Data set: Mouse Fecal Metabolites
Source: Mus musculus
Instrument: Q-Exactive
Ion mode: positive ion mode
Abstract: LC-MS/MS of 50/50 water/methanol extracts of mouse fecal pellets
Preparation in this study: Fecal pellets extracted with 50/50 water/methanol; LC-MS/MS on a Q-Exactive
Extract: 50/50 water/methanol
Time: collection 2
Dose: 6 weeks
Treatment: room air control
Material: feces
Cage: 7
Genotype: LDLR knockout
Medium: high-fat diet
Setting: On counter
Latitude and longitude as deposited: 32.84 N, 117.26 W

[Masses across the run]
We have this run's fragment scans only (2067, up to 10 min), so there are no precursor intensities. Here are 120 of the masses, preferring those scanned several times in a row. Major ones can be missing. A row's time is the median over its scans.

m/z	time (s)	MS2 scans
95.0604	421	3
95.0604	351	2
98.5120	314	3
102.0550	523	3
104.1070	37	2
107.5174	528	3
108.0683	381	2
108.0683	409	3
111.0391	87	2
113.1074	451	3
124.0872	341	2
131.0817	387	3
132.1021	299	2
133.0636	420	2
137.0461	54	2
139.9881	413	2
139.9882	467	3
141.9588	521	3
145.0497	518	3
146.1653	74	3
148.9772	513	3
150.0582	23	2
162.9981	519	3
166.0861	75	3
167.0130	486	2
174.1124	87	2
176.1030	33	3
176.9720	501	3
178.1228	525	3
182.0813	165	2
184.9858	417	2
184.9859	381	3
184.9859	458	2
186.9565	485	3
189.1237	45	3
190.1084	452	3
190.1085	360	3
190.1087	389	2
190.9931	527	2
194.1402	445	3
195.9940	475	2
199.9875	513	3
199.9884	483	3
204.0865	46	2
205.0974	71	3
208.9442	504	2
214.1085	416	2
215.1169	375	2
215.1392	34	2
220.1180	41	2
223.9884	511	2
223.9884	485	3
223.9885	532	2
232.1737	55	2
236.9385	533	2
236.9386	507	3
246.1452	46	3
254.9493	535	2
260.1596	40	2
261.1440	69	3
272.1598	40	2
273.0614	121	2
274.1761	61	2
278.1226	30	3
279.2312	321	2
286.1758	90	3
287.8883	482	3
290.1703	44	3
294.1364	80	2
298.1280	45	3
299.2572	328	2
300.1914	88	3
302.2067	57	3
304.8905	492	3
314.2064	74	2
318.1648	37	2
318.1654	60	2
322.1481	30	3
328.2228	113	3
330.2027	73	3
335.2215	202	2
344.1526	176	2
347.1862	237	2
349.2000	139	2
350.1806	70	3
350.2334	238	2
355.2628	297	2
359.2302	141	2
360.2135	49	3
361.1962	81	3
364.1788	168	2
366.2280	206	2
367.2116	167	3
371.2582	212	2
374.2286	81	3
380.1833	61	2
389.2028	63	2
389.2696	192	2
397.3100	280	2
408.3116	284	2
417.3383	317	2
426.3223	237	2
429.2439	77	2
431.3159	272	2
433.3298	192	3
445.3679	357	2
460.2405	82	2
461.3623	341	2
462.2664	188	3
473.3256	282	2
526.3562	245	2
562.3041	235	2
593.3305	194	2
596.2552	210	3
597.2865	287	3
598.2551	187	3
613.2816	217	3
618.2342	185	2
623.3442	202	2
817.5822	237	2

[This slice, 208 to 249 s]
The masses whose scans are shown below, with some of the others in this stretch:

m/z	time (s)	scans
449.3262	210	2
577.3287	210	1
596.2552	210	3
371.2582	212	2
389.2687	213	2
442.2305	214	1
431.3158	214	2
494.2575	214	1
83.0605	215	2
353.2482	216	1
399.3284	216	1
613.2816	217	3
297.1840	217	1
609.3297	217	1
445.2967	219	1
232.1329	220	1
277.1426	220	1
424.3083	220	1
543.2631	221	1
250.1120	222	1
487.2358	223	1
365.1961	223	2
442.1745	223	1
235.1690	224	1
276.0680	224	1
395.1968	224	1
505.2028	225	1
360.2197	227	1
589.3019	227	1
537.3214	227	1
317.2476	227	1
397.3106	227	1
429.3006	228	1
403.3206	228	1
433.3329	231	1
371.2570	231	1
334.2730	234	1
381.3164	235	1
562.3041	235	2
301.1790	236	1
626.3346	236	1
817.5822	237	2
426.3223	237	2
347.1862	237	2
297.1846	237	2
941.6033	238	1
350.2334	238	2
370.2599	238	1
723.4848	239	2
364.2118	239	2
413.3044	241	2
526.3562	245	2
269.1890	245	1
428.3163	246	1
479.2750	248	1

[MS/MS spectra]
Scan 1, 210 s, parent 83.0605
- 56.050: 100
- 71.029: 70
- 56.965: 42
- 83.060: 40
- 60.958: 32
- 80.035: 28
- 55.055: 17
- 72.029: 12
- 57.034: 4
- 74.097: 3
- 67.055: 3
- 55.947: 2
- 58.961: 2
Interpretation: The ion is C4H7N2+. This scan alone may not settle the call. Some main peaks are unassigned, so the spectrum may be mixed.

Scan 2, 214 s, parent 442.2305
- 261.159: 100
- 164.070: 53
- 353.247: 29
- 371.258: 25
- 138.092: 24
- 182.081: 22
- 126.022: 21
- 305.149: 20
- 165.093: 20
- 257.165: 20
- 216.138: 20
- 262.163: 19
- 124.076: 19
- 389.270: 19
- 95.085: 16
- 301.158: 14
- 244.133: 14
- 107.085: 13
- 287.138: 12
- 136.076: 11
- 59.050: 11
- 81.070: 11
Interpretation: By mass alone: 107.085 C8H11+, 95.085 C7H11+, 81.070 C6H9+, 59.050 C3H7O+.

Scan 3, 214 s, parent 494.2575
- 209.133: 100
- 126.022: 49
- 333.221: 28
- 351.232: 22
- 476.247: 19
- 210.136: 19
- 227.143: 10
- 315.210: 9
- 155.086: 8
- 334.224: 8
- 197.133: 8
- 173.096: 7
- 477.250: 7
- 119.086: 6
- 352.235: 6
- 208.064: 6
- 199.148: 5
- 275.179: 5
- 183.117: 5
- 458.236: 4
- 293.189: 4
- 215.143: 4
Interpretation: Level 3: related to the [M+H]+ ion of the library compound, CC(CCC(=O)NCCS(=O)(=O)O)C1CCC2C3C=CC4CC(=O)CCC4(C)C3CC(O)C12C, with -H2 (-2.0157 Da). Ion C26H40NO6S+, neutral C26H39NO6S. The scaffold is a hypothesis.
Annotated peaks: m/z 119.086 C9H11+; m/z 126.022 C2H8NO3S+; m/z 155.086 C12H11+; m/z 173.096 C12H13O+; m/z 183.117 C14H15+; m/z 197.133 C15H17+; m/z 199.148 C15H19+; m/z 208.064 C7H14NO4S+; m/z 209.133 C16H17+; m/z 215.143 C15H19O+; m/z 227.143 C16H19O+; m/z 315.210 C24H27+; m/z 333.221 C24H29O+; m/z 351.232 C24H31O2+; m/z 458.236 C26H36NO4S+ (2 H2O lost); m/z 476.247 C26H38NO5S+ (H2O lost)

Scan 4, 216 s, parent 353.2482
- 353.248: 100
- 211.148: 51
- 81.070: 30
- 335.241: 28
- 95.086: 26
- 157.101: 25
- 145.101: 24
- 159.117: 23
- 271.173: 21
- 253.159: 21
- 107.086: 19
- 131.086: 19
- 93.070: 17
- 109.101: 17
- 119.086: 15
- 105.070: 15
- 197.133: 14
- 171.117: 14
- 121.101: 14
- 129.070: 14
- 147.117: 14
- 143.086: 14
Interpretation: The ion is C24H33O2+. (p = 0.99). Likely class: Steroids and steroid derivatives.
Annotated peaks: m/z 81.070 C6H9+; m/z 93.070 C7H9+; m/z 95.086 C7H11+; m/z 105.070 C8H9+; m/z 107.086 C8H11+; m/z 109.101 C8H13+; m/z 119.086 C9H11+; m/z 121.101 C9H13+; m/z 129.070 C10H9+; m/z 131.086 C10H11+; m/z 143.086 C11H11+; m/z 145.101 C11H13+; m/z 147.117 C11H15+; m/z 157.101 C12H13+ (C12H20O2 lost); m/z 159.117 C12H15+ (C12H18O2 lost); m/z 171.117 C13H15+ (C11H18O2 lost); m/z 197.133 C15H17+ (C9H16O2 lost); m/z 211.148 C16H19+ (C8H14O2 lost); m/z 253.159 C18H21O+ (C6H12O lost); m/z 353.248 precursor

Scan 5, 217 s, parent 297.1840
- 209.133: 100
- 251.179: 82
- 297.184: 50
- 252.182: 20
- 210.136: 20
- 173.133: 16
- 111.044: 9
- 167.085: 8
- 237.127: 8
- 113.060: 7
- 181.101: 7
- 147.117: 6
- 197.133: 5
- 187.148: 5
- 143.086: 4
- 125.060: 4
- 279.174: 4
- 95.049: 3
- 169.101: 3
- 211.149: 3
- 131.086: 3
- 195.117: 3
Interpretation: The ion is C20H25O2+. (p = 1.00).
Annotated peaks: m/z 111.044 C6H7O2+ (C14H18 lost); m/z 113.060 C6H9O2+ (C14H16 lost); m/z 125.060 C7H9O2+ (C13H16 lost); m/z 143.086 C11H11+ (C9H14O2 lost); m/z 147.117 C11H15+ (C9H10O2 lost); m/z 167.085 C13H11+ (C7H14O2 lost); m/z 173.133 C13H17+ (C7H8O2 lost); m/z 181.101 C14H13+ (C6H12O2 lost); m/z 187.148 C14H19+ (C6H6O2 lost); m/z 197.133 C15H17+ (C5H8O2 lost); m/z 209.133 C16H17+ (C4H8O2 lost); m/z 237.127 C17H17O+ (C3H8O lost); m/z 251.179 C19H23+ (CH2O2 lost); m/z 297.184 precursor

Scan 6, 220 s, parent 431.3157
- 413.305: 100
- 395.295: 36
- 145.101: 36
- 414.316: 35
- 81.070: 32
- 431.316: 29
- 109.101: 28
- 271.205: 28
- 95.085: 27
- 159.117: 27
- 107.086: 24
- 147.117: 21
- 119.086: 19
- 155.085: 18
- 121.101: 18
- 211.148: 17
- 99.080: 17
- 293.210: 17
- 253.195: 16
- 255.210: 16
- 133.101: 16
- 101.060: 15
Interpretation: The ion is C27H43O4+. (p = 1.00). Likely class: Steroids and steroid derivatives.
Annotated peaks: m/z 81.070 C6H9+; m/z 95.085 C7H11+; m/z 99.080 C6H11O+; m/z 101.060 C5H9O2+; m/z 107.086 C8H11+; m/z 109.101 C8H13+; m/z 119.086 C9H11+; m/z 121.101 C9H13+; m/z 133.101 C10H13+; m/z 145.101 C11H13+; m/z 147.117 C11H15+; m/z 155.085 C12H11+; m/z 159.117 C12H15+; m/z 211.148 C16H19+; m/z 253.195 C19H25+ (C8H18O4 lost); m/z 255.210 C19H27+ (C8H16O4 lost); m/z 271.205 C19H27O+ (C8H16O3 lost); m/z 293.210 C18H29O3+ (C9H14O lost); m/z 395.295 C27H39O2+ (2 H2O lost); m/z 413.305 C27H41O3+ (H2O lost); m/z 431.316 precursor

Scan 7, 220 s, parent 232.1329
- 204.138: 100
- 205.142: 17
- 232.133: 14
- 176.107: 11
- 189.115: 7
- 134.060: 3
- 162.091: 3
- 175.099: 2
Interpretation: The ion is C14H18NO2+. (p = 1.00).
Annotated peaks: m/z 176.107 C11H14NO+ (C3H4O lost); m/z 204.138 C13H18NO+ (CO lost); m/z 232.133 precursor

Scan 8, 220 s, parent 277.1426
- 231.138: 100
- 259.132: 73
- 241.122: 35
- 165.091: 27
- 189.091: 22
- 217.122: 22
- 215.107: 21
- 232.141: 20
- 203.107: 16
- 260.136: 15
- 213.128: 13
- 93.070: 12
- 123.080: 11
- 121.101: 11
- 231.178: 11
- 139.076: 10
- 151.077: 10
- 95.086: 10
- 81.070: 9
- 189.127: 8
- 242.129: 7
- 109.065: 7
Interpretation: Ion C16H21O4+, likely [M+H]+ of C16H20O4; structure open. (p = 0.83).
Annotated peaks: m/z 81.070 C6H9+ (C10H12O4 lost); m/z 93.070 C7H9+ (C9H12O4 lost); m/z 95.086 C7H11+ (C9H10O4 lost); m/z 109.065 C7H9O+ (C9H12O3 lost); m/z 121.101 C9H13+ (C7H8O4 lost); m/z 123.080 C8H11O+ (C8H10O3 lost); m/z 139.076 C8H11O2+ (C8H10O2 lost); m/z 165.091 C10H13O2+ (C6H8O2 lost); m/z 189.091 C12H13O2+ (C4H8O2 lost); m/z 189.127 C13H17O+ (C3H4O3 lost); m/z 203.107 C13H15O2+ (C3H6O2 lost); m/z 213.128 C15H17O+ (CH2O2 + H2O lost); m/z 215.107 C14H15O2+ (C2H6O2 lost); m/z 217.122 C14H17O2+ (C2H4O2 lost); m/z 231.138 C15H19O2+ (CH2O2 lost); m/z 241.122 C16H17O2+ (2 H2O lost); m/z 259.132 C16H19O3+ (H2O lost)
Candidates, with the chance of each: CC1=C(C)C(=O)C(CCC2(C)CCC(=O)O2)=C(C)C1=O as [M+H]+, p=21%; CC(=CCC1=C(C)C(=O)C(C)=C(C)C1=O)CCC(=O)O as [M+H]+, p=16%; Tocopheronic acid, CC1=C(C)C(=O)C(CCC(C)(O)CCC(=O)O)=C(C)C1=O as [M+H-H2O]+, p=7%; something else, p=56%

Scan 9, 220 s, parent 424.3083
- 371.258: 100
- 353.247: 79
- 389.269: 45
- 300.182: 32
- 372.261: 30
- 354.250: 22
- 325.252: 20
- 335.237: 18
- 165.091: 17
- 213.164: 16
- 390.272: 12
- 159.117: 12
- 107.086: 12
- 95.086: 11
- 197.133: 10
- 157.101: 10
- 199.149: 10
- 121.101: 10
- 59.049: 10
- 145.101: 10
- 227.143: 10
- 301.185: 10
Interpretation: The ion is C24H42NO5+. (p = 1.00). Likely class: Steroids and steroid derivatives.
Annotated peaks: m/z 59.049 C3H7O+; m/z 95.086 C7H11+; m/z 107.086 C8H11+; m/z 121.101 C9H13+; m/z 145.101 C11H13+; m/z 157.101 C12H13+; m/z 159.117 C12H15+; m/z 165.091 C10H13O2+; m/z 197.133 C15H17+; m/z 199.149 C15H19+; m/z 213.164 C16H21+; m/z 227.143 C16H19O+; m/z 300.182 C15H26NO5+ (C9H16 lost); m/z 325.252 C23H33O+; m/z 335.237 C24H31O+; m/z 353.247 C24H33O2+; m/z 371.258 C24H35O3+ (2 H2O + NH3 lost); m/z 389.269 C24H37O4+ (H2O + NH3 lost)

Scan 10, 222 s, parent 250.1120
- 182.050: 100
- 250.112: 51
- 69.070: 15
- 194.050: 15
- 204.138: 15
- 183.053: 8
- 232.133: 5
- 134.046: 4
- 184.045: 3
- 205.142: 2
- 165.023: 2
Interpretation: The ion is C11H16N5S+. (p = 0.96). Likely class: Imidazopyrimidines.
Annotated peaks: m/z 69.070 C5H9+ (C6H7N5S lost); m/z 182.050 C6H8N5S+ (C5H8 lost); m/z 194.050 C7H8N5S+ (C4H8 lost); m/z 204.138 C11H16N4+•; m/z 250.112 precursor

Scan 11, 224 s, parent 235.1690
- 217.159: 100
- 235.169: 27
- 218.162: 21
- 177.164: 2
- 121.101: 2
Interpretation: The ion is C15H23O2+. (p = 1.00).
Annotated peaks: m/z 217.159 C15H21O+ (H2O lost); m/z 235.169 precursor

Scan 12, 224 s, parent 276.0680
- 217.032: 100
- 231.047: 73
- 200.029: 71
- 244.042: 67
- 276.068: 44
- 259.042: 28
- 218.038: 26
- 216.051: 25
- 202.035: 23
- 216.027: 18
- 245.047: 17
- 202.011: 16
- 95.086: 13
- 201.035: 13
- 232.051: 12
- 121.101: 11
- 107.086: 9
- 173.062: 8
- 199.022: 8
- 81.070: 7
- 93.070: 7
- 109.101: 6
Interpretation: The ion is C14H14NO3S+. (p = 0.90).
Annotated peaks: m/z 81.070 C6H9+ (C8H5NO3S lost); m/z 93.070 C7H9+ (C7H5NO3S lost); m/z 107.086 C8H11+ (C6H3NO3S lost); m/z 199.022 C12H7OS+ (C2H7NO2 lost); m/z 200.029 C12H8OS+•; m/z 217.032 C12H9O2S+ (C2H5NO lost); m/z 231.047 C13H11O2S+ (CH3NO lost); m/z 244.042 C13H10NO2S+ (CH4O lost); m/z 259.042 C14H11O3S+ (NH3 lost); m/z 276.068 precursor

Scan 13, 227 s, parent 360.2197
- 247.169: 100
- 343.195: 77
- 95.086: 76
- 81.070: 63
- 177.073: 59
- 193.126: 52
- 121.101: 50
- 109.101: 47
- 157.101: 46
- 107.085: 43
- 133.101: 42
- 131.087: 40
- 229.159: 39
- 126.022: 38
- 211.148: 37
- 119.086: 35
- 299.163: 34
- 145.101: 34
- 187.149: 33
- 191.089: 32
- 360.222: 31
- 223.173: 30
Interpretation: Tentative composition C18H34NO4S+. (p = 0.76).
Annotated peaks: m/z 81.070 C6H9+; m/z 95.086 C7H11+; m/z 107.085 C8H11+; m/z 109.101 C8H13+; m/z 119.086 C9H11+; m/z 121.101 C9H13+; m/z 126.022 C2H8NO3S+; m/z 133.101 C10H13+; m/z 145.101 C11H13+; m/z 157.101 C12H13+; m/z 177.073 C11H13S+; m/z 187.149 C14H19+; m/z 191.089 C12H15S+; m/z 193.126 C9H21O2S+ (C9H13NO2 lost); m/z 211.148 C16H19+; m/z 229.159 C16H21O+; m/z 247.169 C16H23O2+; m/z 343.195 C18H31O4S+ (NH3 lost); m/z 360.222 precursor

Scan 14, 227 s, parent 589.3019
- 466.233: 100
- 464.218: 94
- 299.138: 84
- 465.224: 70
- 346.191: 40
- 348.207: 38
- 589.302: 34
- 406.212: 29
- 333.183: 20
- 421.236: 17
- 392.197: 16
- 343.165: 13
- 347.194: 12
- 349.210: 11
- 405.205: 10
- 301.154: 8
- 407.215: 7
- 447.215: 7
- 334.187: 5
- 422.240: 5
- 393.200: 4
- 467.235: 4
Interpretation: Ion C33H41N4O6+, likely [M+H]+ of C33H40N4O6; structure open. (p = 0.97). Likely class: Tetrapyrroles and derivatives.
Annotated peaks: m/z 299.138 C17H19N2O3+; m/z 301.154 C17H21N2O3+; m/z 333.183 C18H25N2O4+; m/z 343.165 C19H23N2O4+; m/z 346.191 C22H24N3O+; m/z 348.207 C22H26N3O+; m/z 392.197 C23H26N3O3+ (C10H15NO3 lost); m/z 406.212 C24H28N3O3+ (C9H13NO3 lost); m/z 447.215 C28H31O5+ (C5H10N4O lost); m/z 464.218 C26H30N3O5+ (C7H11NO lost); m/z 465.224 C26H31N3O5+•; m/z 466.233 C26H32N3O5+ (C7H9NO lost); m/z 589.302 precursor

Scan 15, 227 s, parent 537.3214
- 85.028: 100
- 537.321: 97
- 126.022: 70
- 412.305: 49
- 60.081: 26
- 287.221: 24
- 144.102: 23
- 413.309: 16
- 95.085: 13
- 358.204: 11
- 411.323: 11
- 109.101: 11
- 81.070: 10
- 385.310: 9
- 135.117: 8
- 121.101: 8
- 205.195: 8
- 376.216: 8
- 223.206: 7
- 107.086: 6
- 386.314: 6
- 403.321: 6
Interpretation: Ion C25H49N2O8S+, likely [M+H]+ of C25H48N2O8S; structure open. (p = 0.97). Likely class: Fatty Acyls.
Annotated peaks: m/z 60.081 C3H10N+; m/z 81.070 C6H9+; m/z 85.028 C4H5O2+; m/z 95.085 C7H11+; m/z 107.086 C8H11+; m/z 109.101 C8H13+; m/z 121.101 C9H13+; m/z 126.022 C2H8NO3S+; m/z 135.117 C10H15+; m/z 144.102 C7H14NO2+; m/z 205.195 C15H25+; m/z 223.206 C15H27O+; m/z 287.221 C16H31O4+; m/z 358.204 C18H32NO4S+ (C7H17NO4 lost); m/z 376.216 C18H34NO5S+ (C7H15NO3 lost); m/z 411.323 C23H43N2O4+ (C2H6O4S lost); m/z 412.305 C23H42NO5+ (C2H7NO3S lost); m/z 537.321 precursor
Candidates for C25H48N2O8S [M+H]+, with the chance of each: C[N+](C)(C)CC(CC(=O)[O-])OC(=O)CCCCCCCCCCCCCCC(=O)NCCS(=O)(=O)O (in silico), p=21%; something else, p=79%

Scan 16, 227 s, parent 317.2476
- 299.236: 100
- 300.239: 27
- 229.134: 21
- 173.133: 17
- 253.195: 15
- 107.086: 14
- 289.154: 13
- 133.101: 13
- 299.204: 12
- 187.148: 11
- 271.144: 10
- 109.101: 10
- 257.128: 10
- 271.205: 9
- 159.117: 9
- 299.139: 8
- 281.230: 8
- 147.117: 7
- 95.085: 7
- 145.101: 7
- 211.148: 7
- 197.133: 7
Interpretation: The ion is C21H33O2+. (p = 1.00).
Annotated peaks: m/z 95.085 C7H11+; m/z 107.086 C8H11+; m/z 109.101 C8H13+; m/z 133.101 C10H13+ (C11H20O2 lost); m/z 145.101 C11H13+ (C10H20O2 lost); m/z 147.117 C11H15+ (C10H18O2 lost); m/z 159.117 C12H15+ (C9H18O2 lost); m/z 173.133 C13H17+ (C8H16O2 lost); m/z 187.148 C14H19+ (C7H14O2 lost); m/z 253.195 C19H25+; m/z 271.205 C19H27O+ (C2H6O lost); m/z 299.236 C21H31O+ (H2O lost)
Candidates for C21H32O2 [M+H]+, with the chance of each: 5beta-pregnan-3,20-dione, CC(=O)C1CCC2C3CCC4CC(=O)CCC4(C)C3CCC12C, p=19%; C=C=C1C(O)CCC2(C)C1CCC1C3CCC(O)C3(C)CCC12, p=5%; Norboletone, CCC1(O)CCC2C3CCC4=CC(=O)CCC4C3CCC21CC, p=5%; 3beta-hydroxypregn-4-ene-20-one, CC(=O)C1CCC2C3CCC4=CC(O)CCC4(C)C3CCC12C, p=5%; pregnenolone, CC(=O)C1CCC2C3CC=C4CC(O)CCC4(C)C3CCC12C, p=4%; something else, p=62%

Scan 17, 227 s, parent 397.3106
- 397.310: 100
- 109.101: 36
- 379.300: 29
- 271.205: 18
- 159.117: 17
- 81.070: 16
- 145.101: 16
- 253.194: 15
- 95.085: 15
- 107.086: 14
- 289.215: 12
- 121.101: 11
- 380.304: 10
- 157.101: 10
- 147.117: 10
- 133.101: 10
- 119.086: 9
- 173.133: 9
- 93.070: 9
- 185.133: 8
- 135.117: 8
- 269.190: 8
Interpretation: The ion is C27H41O2+. (p = 1.00). Likely class: Steroids and steroid derivatives.
Annotated peaks: m/z 81.070 C6H9+; m/z 93.070 C7H9+; m/z 95.085 C7H11+; m/z 107.086 C8H11+; m/z 109.101 C8H13+; m/z 119.086 C9H11+; m/z 121.101 C9H13+; m/z 133.101 C10H13+; m/z 135.117 C10H15+; m/z 145.101 C11H13+; m/z 147.117 C11H15+; m/z 157.101 C12H13+; m/z 159.117 C12H15+; m/z 173.133 C13H17+; m/z 185.133 C14H17+; m/z 253.194 C19H25+ (C8H16O2 lost); m/z 269.190 C19H25O+ (C8H16O lost); m/z 271.205 C19H27O+ (C8H14O lost); m/z 289.215 C19H29O2+ (C8H12 lost); m/z 379.300 C27H39O+ (H2O lost); m/z 397.310 precursor

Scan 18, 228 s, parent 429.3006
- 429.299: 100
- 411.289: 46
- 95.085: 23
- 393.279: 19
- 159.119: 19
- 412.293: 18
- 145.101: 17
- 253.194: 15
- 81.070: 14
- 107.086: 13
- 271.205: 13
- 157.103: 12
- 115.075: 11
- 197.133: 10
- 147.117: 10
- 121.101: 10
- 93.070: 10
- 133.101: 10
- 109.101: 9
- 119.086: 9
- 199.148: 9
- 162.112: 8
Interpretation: The ion is C27H41O4+. (p = 1.00).
Annotated peaks: m/z 81.070 C6H9+; m/z 93.070 C7H9+; m/z 95.085 C7H11+; m/z 107.086 C8H11+; m/z 109.101 C8H13+; m/z 115.075 C6H11O2+; m/z 119.086 C9H11+; m/z 121.101 C9H13+; m/z 133.101 C10H13+; m/z 145.101 C11H13+; m/z 147.117 C11H15+; m/z 197.133 C15H17+; m/z 199.148 C15H19+; m/z 253.194 C19H25+ (C8H16O4 lost); m/z 271.205 C19H27O+ (C8H14O3 lost); m/z 393.279 C27H37O2+ (2 H2O lost); m/z 411.289 C27H39O3+ (H2O lost); m/z 429.299 precursor

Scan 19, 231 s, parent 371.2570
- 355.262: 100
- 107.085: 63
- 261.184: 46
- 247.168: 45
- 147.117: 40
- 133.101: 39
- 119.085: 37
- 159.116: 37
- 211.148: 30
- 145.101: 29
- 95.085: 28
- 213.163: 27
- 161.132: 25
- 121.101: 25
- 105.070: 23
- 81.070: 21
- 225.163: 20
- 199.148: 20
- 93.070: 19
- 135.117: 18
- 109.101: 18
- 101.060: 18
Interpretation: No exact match. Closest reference: 1,3,12-Trihydroxycholan-24-oic acid, CC(CCC(=O)O)C1CCC2C3CCC4CC(O)CC(O)C4(C)C3CC(O)C12C ([M+H-2H2O]+ 373.2737), shifted by -2.0157 (-H2). Ion formula C24H35O3+. The scaffold is a hypothesis.
Annotated peaks: m/z 93.070 C7H9+; m/z 95.085 C7H11+; m/z 105.070 C8H9+; m/z 107.085 C8H11+; m/z 119.085 C9H11+; m/z 121.101 C9H13+; m/z 133.101 C10H13+; m/z 135.117 C10H15+; m/z 145.101 C11H13+; m/z 147.117 C11H15+; m/z 159.116 C12H15+; m/z 161.132 C12H17+; m/z 199.148 C15H19+ (C9H16O3 lost); m/z 211.148 C16H19+ (C8H16O3 lost); m/z 213.163 C16H21+ (C8H14O3 lost); m/z 225.163 C17H21+ (C7H14O3 lost); m/z 247.168 C16H23O2+ (C8H12O lost); m/z 261.184 C17H25O2+ (C7H10O lost)

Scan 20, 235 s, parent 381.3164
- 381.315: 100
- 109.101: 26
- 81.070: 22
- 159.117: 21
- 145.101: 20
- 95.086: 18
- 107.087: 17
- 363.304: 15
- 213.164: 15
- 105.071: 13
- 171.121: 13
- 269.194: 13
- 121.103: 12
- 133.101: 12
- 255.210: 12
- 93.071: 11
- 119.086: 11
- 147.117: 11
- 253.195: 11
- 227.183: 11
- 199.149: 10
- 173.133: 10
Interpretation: The ion is C27H41O+. (p = 1.00).
Annotated peaks: m/z 81.070 C6H9+; m/z 93.071 C7H9+; m/z 95.086 C7H11+; m/z 109.101 C8H13+; m/z 119.086 C9H11+; m/z 133.101 C10H13+; m/z 145.101 C11H13+; m/z 147.117 C11H15+; m/z 159.117 C12H15+; m/z 173.133 C13H17+; m/z 199.149 C15H19+ (C12H22O lost); m/z 213.164 C16H21+ (C11H20O lost); m/z 253.195 C19H25+ (C8H16O lost); m/z 255.210 C19H27+ (C8H14O lost); m/z 363.304 C27H39+ (H2O lost); m/z 381.315 precursor
Candidates, with the chance of each: Secalciferol, C=C1CCC(O)CC1=CC=C1CCCC2(C)C1CCC2C(C)CCC(O)C(C)(C)O as [M+H-2H2O]+, p=7%; C=C(C)C=CC=C(C)C1=CCC2C3CCC4CC(O)CCC4(C)C3CCC12C as [M+H]+, p=6%; something else, p=87%

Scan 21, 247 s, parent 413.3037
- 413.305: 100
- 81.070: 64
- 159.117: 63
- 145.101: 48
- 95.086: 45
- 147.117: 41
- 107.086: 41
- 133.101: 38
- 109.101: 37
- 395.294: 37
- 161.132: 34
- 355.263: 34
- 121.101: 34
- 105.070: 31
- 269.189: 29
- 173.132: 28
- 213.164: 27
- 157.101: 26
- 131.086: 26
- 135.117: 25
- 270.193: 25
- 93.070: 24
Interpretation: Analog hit: diosgenin | CC1CCC2(OC1)OC1CC3C4CC=C5CC(O)CCC5(C)C4CCC3(C)C1C2C | [M+H-H2O]+ | delta +15.9949 | +O. That gives C27H41O3+. The link is tentative.
Annotated peaks: m/z 81.070 C6H9+; m/z 93.070 C7H9+; m/z 95.086 C7H11+; m/z 105.070 C8H9+; m/z 107.086 C8H11+; m/z 109.101 C8H13+; m/z 121.101 C9H13+; m/z 131.086 C10H11+; m/z 133.101 C10H13+; m/z 135.117 C10H15+; m/z 145.101 C11H13+; m/z 147.117 C11H15+; m/z 157.101 C12H13+; m/z 159.117 C12H15+; m/z 161.132 C12H17+; m/z 173.132 C13H17+; m/z 213.164 C16H21+; m/z 269.189 C19H25O+ (C8H16O2 lost); m/z 395.294 C27H39O2+ (H2O lost); m/z 413.305 precursor

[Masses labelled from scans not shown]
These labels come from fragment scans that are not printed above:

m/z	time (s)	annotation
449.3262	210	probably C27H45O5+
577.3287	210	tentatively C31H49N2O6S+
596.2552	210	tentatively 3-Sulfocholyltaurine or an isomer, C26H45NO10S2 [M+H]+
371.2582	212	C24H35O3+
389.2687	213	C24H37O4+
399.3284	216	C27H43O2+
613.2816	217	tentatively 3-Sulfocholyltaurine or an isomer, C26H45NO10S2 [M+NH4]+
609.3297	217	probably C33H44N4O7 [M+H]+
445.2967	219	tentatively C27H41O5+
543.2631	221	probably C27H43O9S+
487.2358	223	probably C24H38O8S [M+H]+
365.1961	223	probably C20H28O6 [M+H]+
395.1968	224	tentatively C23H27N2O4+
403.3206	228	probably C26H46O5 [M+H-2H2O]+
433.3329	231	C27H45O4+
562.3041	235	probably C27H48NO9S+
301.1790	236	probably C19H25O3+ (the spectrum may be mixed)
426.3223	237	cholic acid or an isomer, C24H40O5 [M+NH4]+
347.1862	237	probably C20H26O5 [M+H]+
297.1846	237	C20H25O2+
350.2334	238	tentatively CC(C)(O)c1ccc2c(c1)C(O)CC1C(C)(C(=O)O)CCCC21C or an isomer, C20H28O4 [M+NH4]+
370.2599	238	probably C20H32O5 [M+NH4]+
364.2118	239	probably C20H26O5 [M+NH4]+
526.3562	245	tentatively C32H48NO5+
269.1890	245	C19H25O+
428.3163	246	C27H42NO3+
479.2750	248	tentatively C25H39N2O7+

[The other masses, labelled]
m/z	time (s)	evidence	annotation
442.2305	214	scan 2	unknown
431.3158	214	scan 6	C27H43O4+
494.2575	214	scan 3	probably C26H39NO6S [M+H]+
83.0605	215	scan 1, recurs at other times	probably C4H7N2+ (the spectrum may be mixed) (perhaps background, or a peak's tail)
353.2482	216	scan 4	C24H33O2+
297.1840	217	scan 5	C20H25O2+
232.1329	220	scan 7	C14H18NO2+
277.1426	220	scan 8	probably C16H20O4 [M+H]+
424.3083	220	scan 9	C24H42NO5+
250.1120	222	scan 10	C11H16N5S+
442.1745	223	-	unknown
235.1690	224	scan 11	C15H23O2+
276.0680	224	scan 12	C14H14NO3S+
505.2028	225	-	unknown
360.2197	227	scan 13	tentatively C18H34NO4S+
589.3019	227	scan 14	probably C33H40N4O6 [M+H]+
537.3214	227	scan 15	probably C25H48N2O8S [M+H]+
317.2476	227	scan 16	C21H33O2+
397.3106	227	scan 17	C27H41O2+
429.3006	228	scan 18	C27H41O4+
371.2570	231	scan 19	C24H35O3+
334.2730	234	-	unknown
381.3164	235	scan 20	C27H41O+
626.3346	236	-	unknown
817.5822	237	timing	probably [2M+H]+ of the molecule that gives 426.3223 (cholic acid or an isomer)
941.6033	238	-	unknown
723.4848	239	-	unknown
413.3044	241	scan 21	C27H41O3+

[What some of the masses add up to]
- At 237 s, 2 masses probably come from one molecule, cholic acid or an isomer (C24H40O5): 426.3223 [M+NH4]+ and 817.5822 [2M+H]+.